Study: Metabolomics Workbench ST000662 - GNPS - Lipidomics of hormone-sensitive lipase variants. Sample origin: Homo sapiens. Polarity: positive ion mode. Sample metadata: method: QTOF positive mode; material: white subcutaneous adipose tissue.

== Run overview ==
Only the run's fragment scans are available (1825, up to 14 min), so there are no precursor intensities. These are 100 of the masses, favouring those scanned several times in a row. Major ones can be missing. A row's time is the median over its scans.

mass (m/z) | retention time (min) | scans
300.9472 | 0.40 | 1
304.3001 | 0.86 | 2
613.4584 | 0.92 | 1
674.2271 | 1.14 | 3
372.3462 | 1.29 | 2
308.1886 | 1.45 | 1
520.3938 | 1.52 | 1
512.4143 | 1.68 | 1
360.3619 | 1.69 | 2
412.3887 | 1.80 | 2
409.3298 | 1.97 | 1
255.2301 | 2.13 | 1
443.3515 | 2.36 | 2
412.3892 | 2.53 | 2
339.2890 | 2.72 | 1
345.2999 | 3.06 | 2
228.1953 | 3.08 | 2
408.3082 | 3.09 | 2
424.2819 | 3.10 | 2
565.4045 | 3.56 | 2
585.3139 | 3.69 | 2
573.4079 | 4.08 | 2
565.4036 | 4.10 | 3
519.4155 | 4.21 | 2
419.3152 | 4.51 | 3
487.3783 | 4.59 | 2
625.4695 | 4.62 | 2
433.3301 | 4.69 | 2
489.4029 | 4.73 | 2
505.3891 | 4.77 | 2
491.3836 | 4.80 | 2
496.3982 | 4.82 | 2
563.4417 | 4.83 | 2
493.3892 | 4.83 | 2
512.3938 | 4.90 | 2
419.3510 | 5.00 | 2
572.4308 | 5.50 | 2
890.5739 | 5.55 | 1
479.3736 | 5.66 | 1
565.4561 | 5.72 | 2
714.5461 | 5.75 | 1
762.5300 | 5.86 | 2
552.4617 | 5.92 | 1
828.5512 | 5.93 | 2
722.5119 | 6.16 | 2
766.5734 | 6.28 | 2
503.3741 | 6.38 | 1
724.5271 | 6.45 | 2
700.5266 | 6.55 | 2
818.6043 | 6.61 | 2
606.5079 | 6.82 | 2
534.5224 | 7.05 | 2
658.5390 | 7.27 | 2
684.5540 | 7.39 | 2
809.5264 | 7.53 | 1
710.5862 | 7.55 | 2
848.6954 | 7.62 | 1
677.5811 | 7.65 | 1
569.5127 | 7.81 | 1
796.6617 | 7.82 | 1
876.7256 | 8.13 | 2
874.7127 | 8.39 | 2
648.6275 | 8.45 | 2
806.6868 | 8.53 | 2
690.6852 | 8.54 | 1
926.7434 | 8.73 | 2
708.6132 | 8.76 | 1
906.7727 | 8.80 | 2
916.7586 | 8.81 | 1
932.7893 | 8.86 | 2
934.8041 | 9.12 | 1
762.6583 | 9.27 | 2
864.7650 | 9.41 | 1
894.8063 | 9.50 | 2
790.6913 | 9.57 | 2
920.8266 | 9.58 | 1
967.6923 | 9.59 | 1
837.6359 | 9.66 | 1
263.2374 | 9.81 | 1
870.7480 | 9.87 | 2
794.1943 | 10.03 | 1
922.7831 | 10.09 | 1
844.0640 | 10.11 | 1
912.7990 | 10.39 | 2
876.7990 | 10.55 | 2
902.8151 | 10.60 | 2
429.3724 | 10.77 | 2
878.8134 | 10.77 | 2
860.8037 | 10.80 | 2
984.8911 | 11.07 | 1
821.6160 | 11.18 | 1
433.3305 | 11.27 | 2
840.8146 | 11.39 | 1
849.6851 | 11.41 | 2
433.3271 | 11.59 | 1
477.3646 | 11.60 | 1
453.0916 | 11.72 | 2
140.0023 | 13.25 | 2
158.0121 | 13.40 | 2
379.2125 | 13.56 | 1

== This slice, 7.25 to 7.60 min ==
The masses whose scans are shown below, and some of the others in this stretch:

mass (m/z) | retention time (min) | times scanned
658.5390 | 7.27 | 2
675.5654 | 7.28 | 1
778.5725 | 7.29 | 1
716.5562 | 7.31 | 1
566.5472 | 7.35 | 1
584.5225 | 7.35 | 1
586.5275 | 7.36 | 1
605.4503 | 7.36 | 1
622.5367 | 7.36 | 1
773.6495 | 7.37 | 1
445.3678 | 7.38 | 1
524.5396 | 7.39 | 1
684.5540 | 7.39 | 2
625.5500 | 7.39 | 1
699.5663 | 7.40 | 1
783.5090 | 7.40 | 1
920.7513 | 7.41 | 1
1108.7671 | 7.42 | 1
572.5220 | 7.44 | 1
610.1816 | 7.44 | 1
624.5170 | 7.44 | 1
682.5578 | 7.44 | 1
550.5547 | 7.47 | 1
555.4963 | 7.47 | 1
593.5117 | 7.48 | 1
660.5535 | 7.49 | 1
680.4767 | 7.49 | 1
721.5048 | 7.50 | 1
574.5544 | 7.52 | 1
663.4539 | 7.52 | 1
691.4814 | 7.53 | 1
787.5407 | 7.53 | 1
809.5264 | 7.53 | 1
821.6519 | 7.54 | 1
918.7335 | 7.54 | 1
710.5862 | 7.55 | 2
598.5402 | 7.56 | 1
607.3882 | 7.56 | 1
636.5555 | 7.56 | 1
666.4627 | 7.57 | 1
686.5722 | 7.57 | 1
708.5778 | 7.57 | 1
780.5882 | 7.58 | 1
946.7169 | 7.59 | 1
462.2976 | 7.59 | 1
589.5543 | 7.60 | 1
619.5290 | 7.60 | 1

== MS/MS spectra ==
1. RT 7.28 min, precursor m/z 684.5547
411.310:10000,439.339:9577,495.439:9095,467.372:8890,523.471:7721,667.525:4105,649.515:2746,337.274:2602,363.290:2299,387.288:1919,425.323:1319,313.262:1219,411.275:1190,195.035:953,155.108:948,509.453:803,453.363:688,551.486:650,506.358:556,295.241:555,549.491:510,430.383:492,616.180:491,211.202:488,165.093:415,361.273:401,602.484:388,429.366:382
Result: DG 40:7, C43H70O5, [M+NH4]+; diacylglycerol by its class-specific fragments. Only the total of carbons and double bonds is known.
Assigned peaks:
  m/z 155.108 C9H15O2+
  m/z 295.241 C22H31+
  m/z 337.274 C21H37O3+
  m/z 361.273 C23H37O3+
  m/z 363.290 C23H39O3+
  m/z 387.288 C25H39O3+
  m/z 411.275 C26H37NO3+•
  m/z 411.310 C24H43O5+
  m/z 467.372 C28H51O5+
  m/z 495.439 C31H59O4+
  m/z 523.471 C33H63O4+
  m/z 551.486 C38H63O2+

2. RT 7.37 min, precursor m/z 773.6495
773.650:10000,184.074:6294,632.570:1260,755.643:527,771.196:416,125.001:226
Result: sphingomyelin; SM 39:1;O2; C44H89N2O6P; [M+H]+.
Assigned peaks:
  m/z 184.074 C5H15NO4P+
  m/z 755.643 C44H88N2O5P+ (H2O lost)
  m/z 773.650 C44H90N2O6P+ (precursor)

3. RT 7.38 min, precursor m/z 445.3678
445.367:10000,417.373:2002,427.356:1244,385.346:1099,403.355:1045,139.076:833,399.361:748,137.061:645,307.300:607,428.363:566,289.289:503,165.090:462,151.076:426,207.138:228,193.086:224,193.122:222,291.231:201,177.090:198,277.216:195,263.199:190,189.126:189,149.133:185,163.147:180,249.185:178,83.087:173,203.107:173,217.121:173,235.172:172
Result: Ion formula C29H49O3+; adduct and structure open. Confidence 0.97.
Assigned peaks:
  m/z 137.061 C8H9O2+
  m/z 139.076 C8H11O2+
  m/z 149.133 C11H17+
  m/z 151.076 C9H11O2+
  m/z 165.090 C10H13O2+
  m/z 177.090 C11H13O2+
  m/z 193.086 C11H13O3+
  m/z 193.122 C12H17O2+
  m/z 203.107 C13H15O2+
  m/z 207.138 C13H19O2+
  m/z 217.121 C14H17O2+
  m/z 249.185 C16H25O2+
  m/z 277.216 C18H29O2+
  m/z 289.289 C21H37+
  m/z 291.231 C19H31O2+
  m/z 307.300 C21H39O+
  m/z 385.346 C27H45O+ (C2H4O2 lost)
  m/z 399.361 C28H47O+ (CH2O2 lost)
  m/z 417.373 C28H49O2+ (CO lost)
  m/z 427.356 C29H47O2+ (H2O lost)
  m/z 428.363 C29H48O2+•
  m/z 445.367 C29H49O3+ (precursor)

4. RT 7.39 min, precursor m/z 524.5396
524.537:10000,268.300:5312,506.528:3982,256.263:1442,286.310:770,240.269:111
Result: Likely formula C34H69NO2 ([M+H]+, ion C34H70NO2+). Confidence 0.99.
Assigned peaks:
  m/z 256.263 C16H34NO+
  m/z 268.300 C18H38N+
  m/z 286.310 C18H40NO+
  m/z 506.528 C34H68NO+ (H2O lost)
  m/z 524.537 C34H70NO2+ (precursor)

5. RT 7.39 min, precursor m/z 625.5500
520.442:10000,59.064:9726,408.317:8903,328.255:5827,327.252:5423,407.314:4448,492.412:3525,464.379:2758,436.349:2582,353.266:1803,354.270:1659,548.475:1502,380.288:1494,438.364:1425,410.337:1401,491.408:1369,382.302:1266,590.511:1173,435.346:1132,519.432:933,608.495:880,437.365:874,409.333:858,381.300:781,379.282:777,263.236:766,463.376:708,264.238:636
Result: Ion formula C37H73N2O5+; adduct and structure open. Another ion of the same compound would help confirm this.

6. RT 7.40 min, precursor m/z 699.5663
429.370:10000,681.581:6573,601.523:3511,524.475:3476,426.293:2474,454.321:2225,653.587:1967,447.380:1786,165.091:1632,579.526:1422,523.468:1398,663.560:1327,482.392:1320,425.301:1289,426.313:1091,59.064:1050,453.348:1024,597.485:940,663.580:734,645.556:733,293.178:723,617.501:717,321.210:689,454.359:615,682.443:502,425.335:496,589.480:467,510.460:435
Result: Ion formula C43H75N2O5+; adduct and structure open. Another ion of the same compound would help confirm this. Confidence 0.94.
Assigned peaks:
  m/z 165.091 C10H13O2+
  m/z 425.301 C23H41N2O5+
  m/z 425.335 C24H45N2O4+
  m/z 426.313 C28H42O3+•
  m/z 429.370 C24H49N2O4+
  m/z 447.380 C24H51N2O5+
  m/z 453.348 C29H45N2O2+
  m/z 454.321 C28H42N2O3+•
  m/z 579.526 C39H67N2O+
  m/z 589.480 C37H65O5+
  m/z 597.485 C39H65O4+
  m/z 645.556 C40H73N2O4+ (C3H2O lost)

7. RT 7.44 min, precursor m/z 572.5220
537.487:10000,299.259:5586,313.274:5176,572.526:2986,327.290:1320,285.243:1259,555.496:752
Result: The fragments point to diacylglycerol: DG 15:0_16:0, C34H66O5, [M+NH4]+.
Assigned peaks:
  m/z 285.243 C17H33O3+
  m/z 299.259 C18H35O3+
  m/z 313.274 C19H37O3+
  m/z 327.290 C20H39O3+
  m/z 537.487 C34H65O4+ (H2O + NH3 lost)
  m/z 555.496 C34H67O5+ (NH3 lost)
  m/z 572.526 C34H70NO5+ (precursor)

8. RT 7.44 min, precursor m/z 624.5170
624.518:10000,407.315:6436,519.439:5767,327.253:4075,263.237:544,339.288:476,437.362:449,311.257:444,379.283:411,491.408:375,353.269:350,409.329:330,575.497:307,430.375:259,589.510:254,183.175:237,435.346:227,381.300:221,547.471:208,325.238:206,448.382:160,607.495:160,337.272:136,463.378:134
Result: Likely formula C37H66O6 ([M+NH4]+, ion C37H70NO6+). Confidence 0.90.
Assigned peaks:
  m/z 263.237 C18H31O+
  m/z 311.257 C19H35O3+
  m/z 327.253 C19H35O4+
  m/z 339.288 C21H39O3+
  m/z 353.269 C21H37O4+
  m/z 379.283 C23H39O4+
  m/z 407.315 C25H43O4+
  m/z 437.362 C27H49O4+
  m/z 491.408 C31H55O4+
  m/z 519.439 C33H59O4+
  m/z 624.518 C37H70NO6+ (precursor)

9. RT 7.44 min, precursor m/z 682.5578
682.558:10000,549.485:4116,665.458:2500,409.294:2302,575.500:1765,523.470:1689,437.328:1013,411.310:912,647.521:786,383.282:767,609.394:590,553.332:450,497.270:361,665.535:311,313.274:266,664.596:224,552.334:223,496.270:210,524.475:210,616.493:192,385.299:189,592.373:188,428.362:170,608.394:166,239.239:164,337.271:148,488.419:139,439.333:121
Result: Tentative composition C40H76NO7+. Confidence 0.65.
Assigned peaks:
  m/z 313.274 C19H37O3+
  m/z 383.282 C22H39O5+
  m/z 409.294 C24H41O5+
  m/z 411.310 C24H43O5+
  m/z 437.328 C26H45O5+
  m/z 523.470 C33H63O4+
  m/z 549.485 C35H65O4+
  m/z 616.493 C38H66NO5+
  m/z 647.521 C40H71O6+ (H2O + NH3 lost)
  m/z 665.535 C40H73O7+ (NH3 lost)
  m/z 682.558 C40H76NO7+ (precursor)

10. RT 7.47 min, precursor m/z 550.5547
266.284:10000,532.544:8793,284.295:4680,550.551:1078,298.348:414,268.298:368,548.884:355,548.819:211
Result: Ion formula C36H72NO2+; adduct and structure open. Confidence 1.00.
Assigned peaks:
  m/z 266.284 C18H36N+
  m/z 284.295 C18H38NO+
  m/z 298.348 C20H44N+
  m/z 532.544 C36H70NO+ (H2O lost)
  m/z 550.551 C36H72NO2+ (precursor)

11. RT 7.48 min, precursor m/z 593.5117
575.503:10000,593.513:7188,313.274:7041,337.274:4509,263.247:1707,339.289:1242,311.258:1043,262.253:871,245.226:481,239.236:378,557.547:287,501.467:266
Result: Ion formula C37H69O5+; adduct and structure open. Confidence 1.00.
Assigned peaks:
  m/z 245.226 C18H29+
  m/z 311.258 C19H35O3+
  m/z 313.274 C19H37O3+
  m/z 337.274 C21H37O3+
  m/z 339.289 C21H39O3+
  m/z 575.503 C37H67O4+ (H2O lost)
  m/z 593.513 C37H69O5+ (precursor)

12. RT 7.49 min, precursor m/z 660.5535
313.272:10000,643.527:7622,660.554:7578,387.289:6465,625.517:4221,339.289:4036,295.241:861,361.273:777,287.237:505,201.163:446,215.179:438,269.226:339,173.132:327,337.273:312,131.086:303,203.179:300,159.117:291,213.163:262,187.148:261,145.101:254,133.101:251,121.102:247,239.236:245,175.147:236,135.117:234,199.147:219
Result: [M+NH4]+ of DG 38:5, C41H70O5 (rule-based lipid annotation).
Assigned peaks:
  m/z 201.163 C15H21+
  m/z 215.179 C16H23+
  m/z 287.237 C20H31O+
  m/z 295.241 C22H31+
  m/z 313.272 C19H37O3+
  m/z 339.289 C21H39O3+
  m/z 361.273 C23H37O3+
  m/z 387.289 C25H39O3+
  m/z 625.517 C41H69O4+ (H2O + NH3 lost)
  m/z 643.527 C41H71O5+ (NH3 lost)
  m/z 660.554 C41H74NO5+ (precursor)

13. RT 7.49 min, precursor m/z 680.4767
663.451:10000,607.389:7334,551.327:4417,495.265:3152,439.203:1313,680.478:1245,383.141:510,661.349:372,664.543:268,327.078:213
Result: Likely Tris(2,4-di-tert-butylphenyl)phosphate, CC(C)(C)c1ccc(OP(=O)(Oc2ccc(C(C)(C)C)cc2C(C)(C)C)Oc2ccc(C(C)(C)C)cc2C(C)(C)C)c(C(C)(C)C)c1 (C42H63O4P, [M+NH4]+). Confidence 0.73.
Assigned peaks:
  m/z 383.141 C22H24O4P+
  m/z 439.203 C26H32O4P+
  m/z 495.265 C30H40O4P+
  m/z 551.327 C34H48O4P+
  m/z 607.389 C38H56O4P+ (C4H11N lost)
  m/z 663.451 C42H64O4P+ (NH3 lost)
  m/z 680.478 C42H67NO4P+ (precursor)
Candidates for C42H63O4P [M+NH4]+, with the chance of each:
  Tris(2,4-di-tert-butylphenyl)phosphate, CC(C)(C)c1ccc(OP(=O)(Oc2ccc(C(C)(C)C)cc2C(C)(C)C)Oc2ccc(C(C)(C)C)cc2C(C)(C)C)c(C(C)(C)C)c1, p=73%
  tris(3,5-ditert-butylphenyl) phosphate, CC(C)(C)c1cc(OP(=O)(Oc2cc(C(C)(C)C)cc(C(C)(C)C)c2)Oc2cc(C(C)(C)C)cc(C(C)(C)C)c2)cc(C(C)(C)C)c1, p=4%
  not listed, p=23%

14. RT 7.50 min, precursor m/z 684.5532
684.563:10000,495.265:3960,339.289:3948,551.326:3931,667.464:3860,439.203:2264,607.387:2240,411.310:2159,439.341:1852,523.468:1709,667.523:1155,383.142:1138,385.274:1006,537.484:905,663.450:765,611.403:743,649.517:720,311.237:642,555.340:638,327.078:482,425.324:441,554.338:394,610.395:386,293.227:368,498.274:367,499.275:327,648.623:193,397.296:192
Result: diacylglycerol; DG 18:1_22:6; C43H70O5; [M+NH4]+.
Assigned peaks:
  m/z 293.227 C22H29+
  m/z 311.237 C22H31O+
  m/z 339.289 C21H39O3+
  m/z 385.274 C25H37O3+
  m/z 397.296 C23H41O5+
  m/z 411.310 C24H43O5+
  m/z 439.341 C26H47O5+
  m/z 649.517 C43H69O4+ (H2O + NH3 lost)
  m/z 684.563 C43H74NO5+ (precursor)

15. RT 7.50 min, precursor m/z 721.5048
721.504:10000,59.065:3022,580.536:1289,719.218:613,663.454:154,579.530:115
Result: Tentative composition C44H70N2O4P+. Another ion of the same compound would help confirm this.

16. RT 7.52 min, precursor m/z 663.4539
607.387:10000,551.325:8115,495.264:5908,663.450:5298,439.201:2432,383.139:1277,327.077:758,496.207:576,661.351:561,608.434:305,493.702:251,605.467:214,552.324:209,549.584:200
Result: Elutes with scan 13, and the two masses fit one molecule, C42H63O4P, as [M+NH4]+ there and [M+H]+ here. The ion is then C42H64O4P+.

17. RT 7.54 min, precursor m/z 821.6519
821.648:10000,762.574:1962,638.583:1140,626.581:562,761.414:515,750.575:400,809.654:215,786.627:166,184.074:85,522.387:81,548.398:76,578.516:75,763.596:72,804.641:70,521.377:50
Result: Likely formula C46H91N2O6P ([M+Na]+, ion C46H91N2NaO6P+). Confidence 0.89. Class: Sphingolipids. A better scan would help confirm this.
Assigned peaks:
  m/z 750.575 C42H82NNaO6P+ (C4H9N lost)
  m/z 762.574 C43H82NNaO6P+ (C3H9N lost)
  m/z 821.648 C46H91N2NaO6P+ (precursor)

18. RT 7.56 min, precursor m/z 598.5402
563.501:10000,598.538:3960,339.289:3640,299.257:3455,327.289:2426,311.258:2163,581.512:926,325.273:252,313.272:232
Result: diacylglycerol; DG 33:1; C36H68O5; [M+NH4]+. Sum composition; the individual chains are not resolved.
Assigned peaks:
  m/z 299.257 C18H35O3+
  m/z 311.258 C19H35O3+
  m/z 327.289 C20H39O3+
  m/z 339.289 C21H39O3+
  m/z 563.501 C36H67O4+ (H2O + NH3 lost)
  m/z 581.512 C36H69O5+ (NH3 lost)
  m/z 598.538 C36H72NO5+ (precursor)

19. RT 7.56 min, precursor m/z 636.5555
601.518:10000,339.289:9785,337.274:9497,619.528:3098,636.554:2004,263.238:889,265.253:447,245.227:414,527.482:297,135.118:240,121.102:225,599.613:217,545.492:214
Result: Level 3: DG 18:1_18:2 | C39H70O5 | [M+NH4]+.
Assigned peaks:
  m/z 245.227 C18H29+
  m/z 263.238 C18H31O+
  m/z 265.253 C18H33O+
  m/z 337.274 C21H37O3+
  m/z 339.289 C21H39O3+
  m/z 601.518 C39H69O4+ (H2O + NH3 lost)
  m/z 619.528 C39H71O5+ (NH3 lost)
  m/z 636.554 C39H74NO5+ (precursor)

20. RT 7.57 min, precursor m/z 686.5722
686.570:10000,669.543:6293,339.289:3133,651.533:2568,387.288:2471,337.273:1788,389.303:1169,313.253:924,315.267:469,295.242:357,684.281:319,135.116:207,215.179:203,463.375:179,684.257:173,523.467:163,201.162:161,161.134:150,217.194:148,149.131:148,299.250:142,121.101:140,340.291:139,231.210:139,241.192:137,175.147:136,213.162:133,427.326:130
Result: Likely formula C43H72O5 ([M+NH4]+, ion C43H76NO5+). Confidence 0.98.
Assigned peaks:
  m/z 295.242 C22H31+
  m/z 313.253 C22H33O+
  m/z 315.267 C22H35O+
  m/z 337.273 C21H37O3+
  m/z 339.289 C21H39O3+
  m/z 387.288 C25H39O3+
  m/z 651.533 C43H71O4+ (H2O + NH3 lost)
  m/z 669.543 C43H73O5+ (NH3 lost)
  m/z 686.570 C43H76NO5+ (precursor)

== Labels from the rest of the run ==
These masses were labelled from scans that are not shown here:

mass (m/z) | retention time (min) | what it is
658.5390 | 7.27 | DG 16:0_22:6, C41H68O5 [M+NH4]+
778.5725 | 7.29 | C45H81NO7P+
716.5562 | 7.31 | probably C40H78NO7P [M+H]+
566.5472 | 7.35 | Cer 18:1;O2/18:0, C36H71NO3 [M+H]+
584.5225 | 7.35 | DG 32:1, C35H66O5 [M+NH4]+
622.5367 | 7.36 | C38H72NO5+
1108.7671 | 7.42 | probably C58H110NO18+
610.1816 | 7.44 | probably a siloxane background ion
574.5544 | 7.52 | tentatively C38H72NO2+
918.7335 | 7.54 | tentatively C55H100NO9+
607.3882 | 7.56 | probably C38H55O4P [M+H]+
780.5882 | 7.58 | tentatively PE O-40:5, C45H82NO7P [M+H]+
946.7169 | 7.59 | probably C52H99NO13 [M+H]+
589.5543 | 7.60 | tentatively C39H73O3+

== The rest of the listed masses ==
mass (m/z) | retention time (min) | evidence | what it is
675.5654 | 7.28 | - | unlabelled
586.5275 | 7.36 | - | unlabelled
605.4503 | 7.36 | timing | probably [M+K]+ of the molecule that gives 584.5225 (DG 32:1)
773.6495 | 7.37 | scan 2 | SM 39:1;O2, C44H89N2O6P [M+H]+
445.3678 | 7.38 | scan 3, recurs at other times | C29H49O3+ (perhaps background, or a peak's tail)
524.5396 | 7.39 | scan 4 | probably C34H69NO2 [M+H]+
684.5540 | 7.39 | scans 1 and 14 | DG 40:7, C43H70O5 [M+NH4]+
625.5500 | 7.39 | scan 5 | probably C37H73N2O5+
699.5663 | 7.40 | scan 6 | probably C43H75N2O5+
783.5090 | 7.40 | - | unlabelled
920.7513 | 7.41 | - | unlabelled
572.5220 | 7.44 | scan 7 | DG 15:0_16:0, C34H66O5 [M+NH4]+
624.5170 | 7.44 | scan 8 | probably C37H66O6 [M+NH4]+
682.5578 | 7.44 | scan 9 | tentatively C40H76NO7+
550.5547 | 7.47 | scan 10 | C36H72NO2+
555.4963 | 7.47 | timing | probably [M+H]+ of the molecule that gives 572.5220 (DG 15:0_16:0)
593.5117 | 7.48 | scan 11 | C37H69O5+
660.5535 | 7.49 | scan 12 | DG 38:5, C41H70O5 [M+NH4]+
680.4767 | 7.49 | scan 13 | likely Tris(2,4-di-tert-butylphenyl)phosphate, C42H63O4P [M+NH4]+, usually a lab contaminant
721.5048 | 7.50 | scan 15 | tentatively C44H70N2O4P+
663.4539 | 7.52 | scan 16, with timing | probably [M+H]+ of the molecule that gives 680.4767 (likely Tris(2,4-di-tert-butylphenyl)phosphate), usually a lab contaminant
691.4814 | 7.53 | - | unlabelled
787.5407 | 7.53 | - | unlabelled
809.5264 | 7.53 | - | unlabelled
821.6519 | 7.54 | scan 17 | probably C46H91N2O6P [M+Na]+
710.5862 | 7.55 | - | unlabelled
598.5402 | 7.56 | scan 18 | DG 33:1, C36H68O5 [M+NH4]+
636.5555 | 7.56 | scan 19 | DG 18:1_18:2, C39H70O5 [M+NH4]+
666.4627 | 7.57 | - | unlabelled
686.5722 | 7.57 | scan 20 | probably C43H72O5 [M+NH4]+
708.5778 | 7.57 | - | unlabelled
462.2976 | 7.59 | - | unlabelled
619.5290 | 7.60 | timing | probably [M+H]+ of the molecule that gives 636.5555 (DG 18:1_18:2)

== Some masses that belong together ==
- At 7.35 min, 2 masses probably come from one molecule, DG 32:1 (C35H66O5): 584.5225 [M+NH4]+ and 605.4503 [M+K]+.
- At 7.44 min, 2 masses probably come from one molecule, DG 15:0_16:0 (C34H66O5): 572.5220 [M+NH4]+ and 555.4963 [M+H]+.
- At 7.49 min, 2 masses probably come from one molecule, likely Tris(2,4-di-tert-butylphenyl)phosphate (C42H63O4P), usually a lab contaminant: 680.4767 [M+NH4]+ and 663.4539 [M+H]+.
- At 7.56 min, 2 masses probably come from one molecule, DG 18:1_18:2 (C39H70O5): 636.5555 [M+NH4]+ and 619.5290 [M+H]+.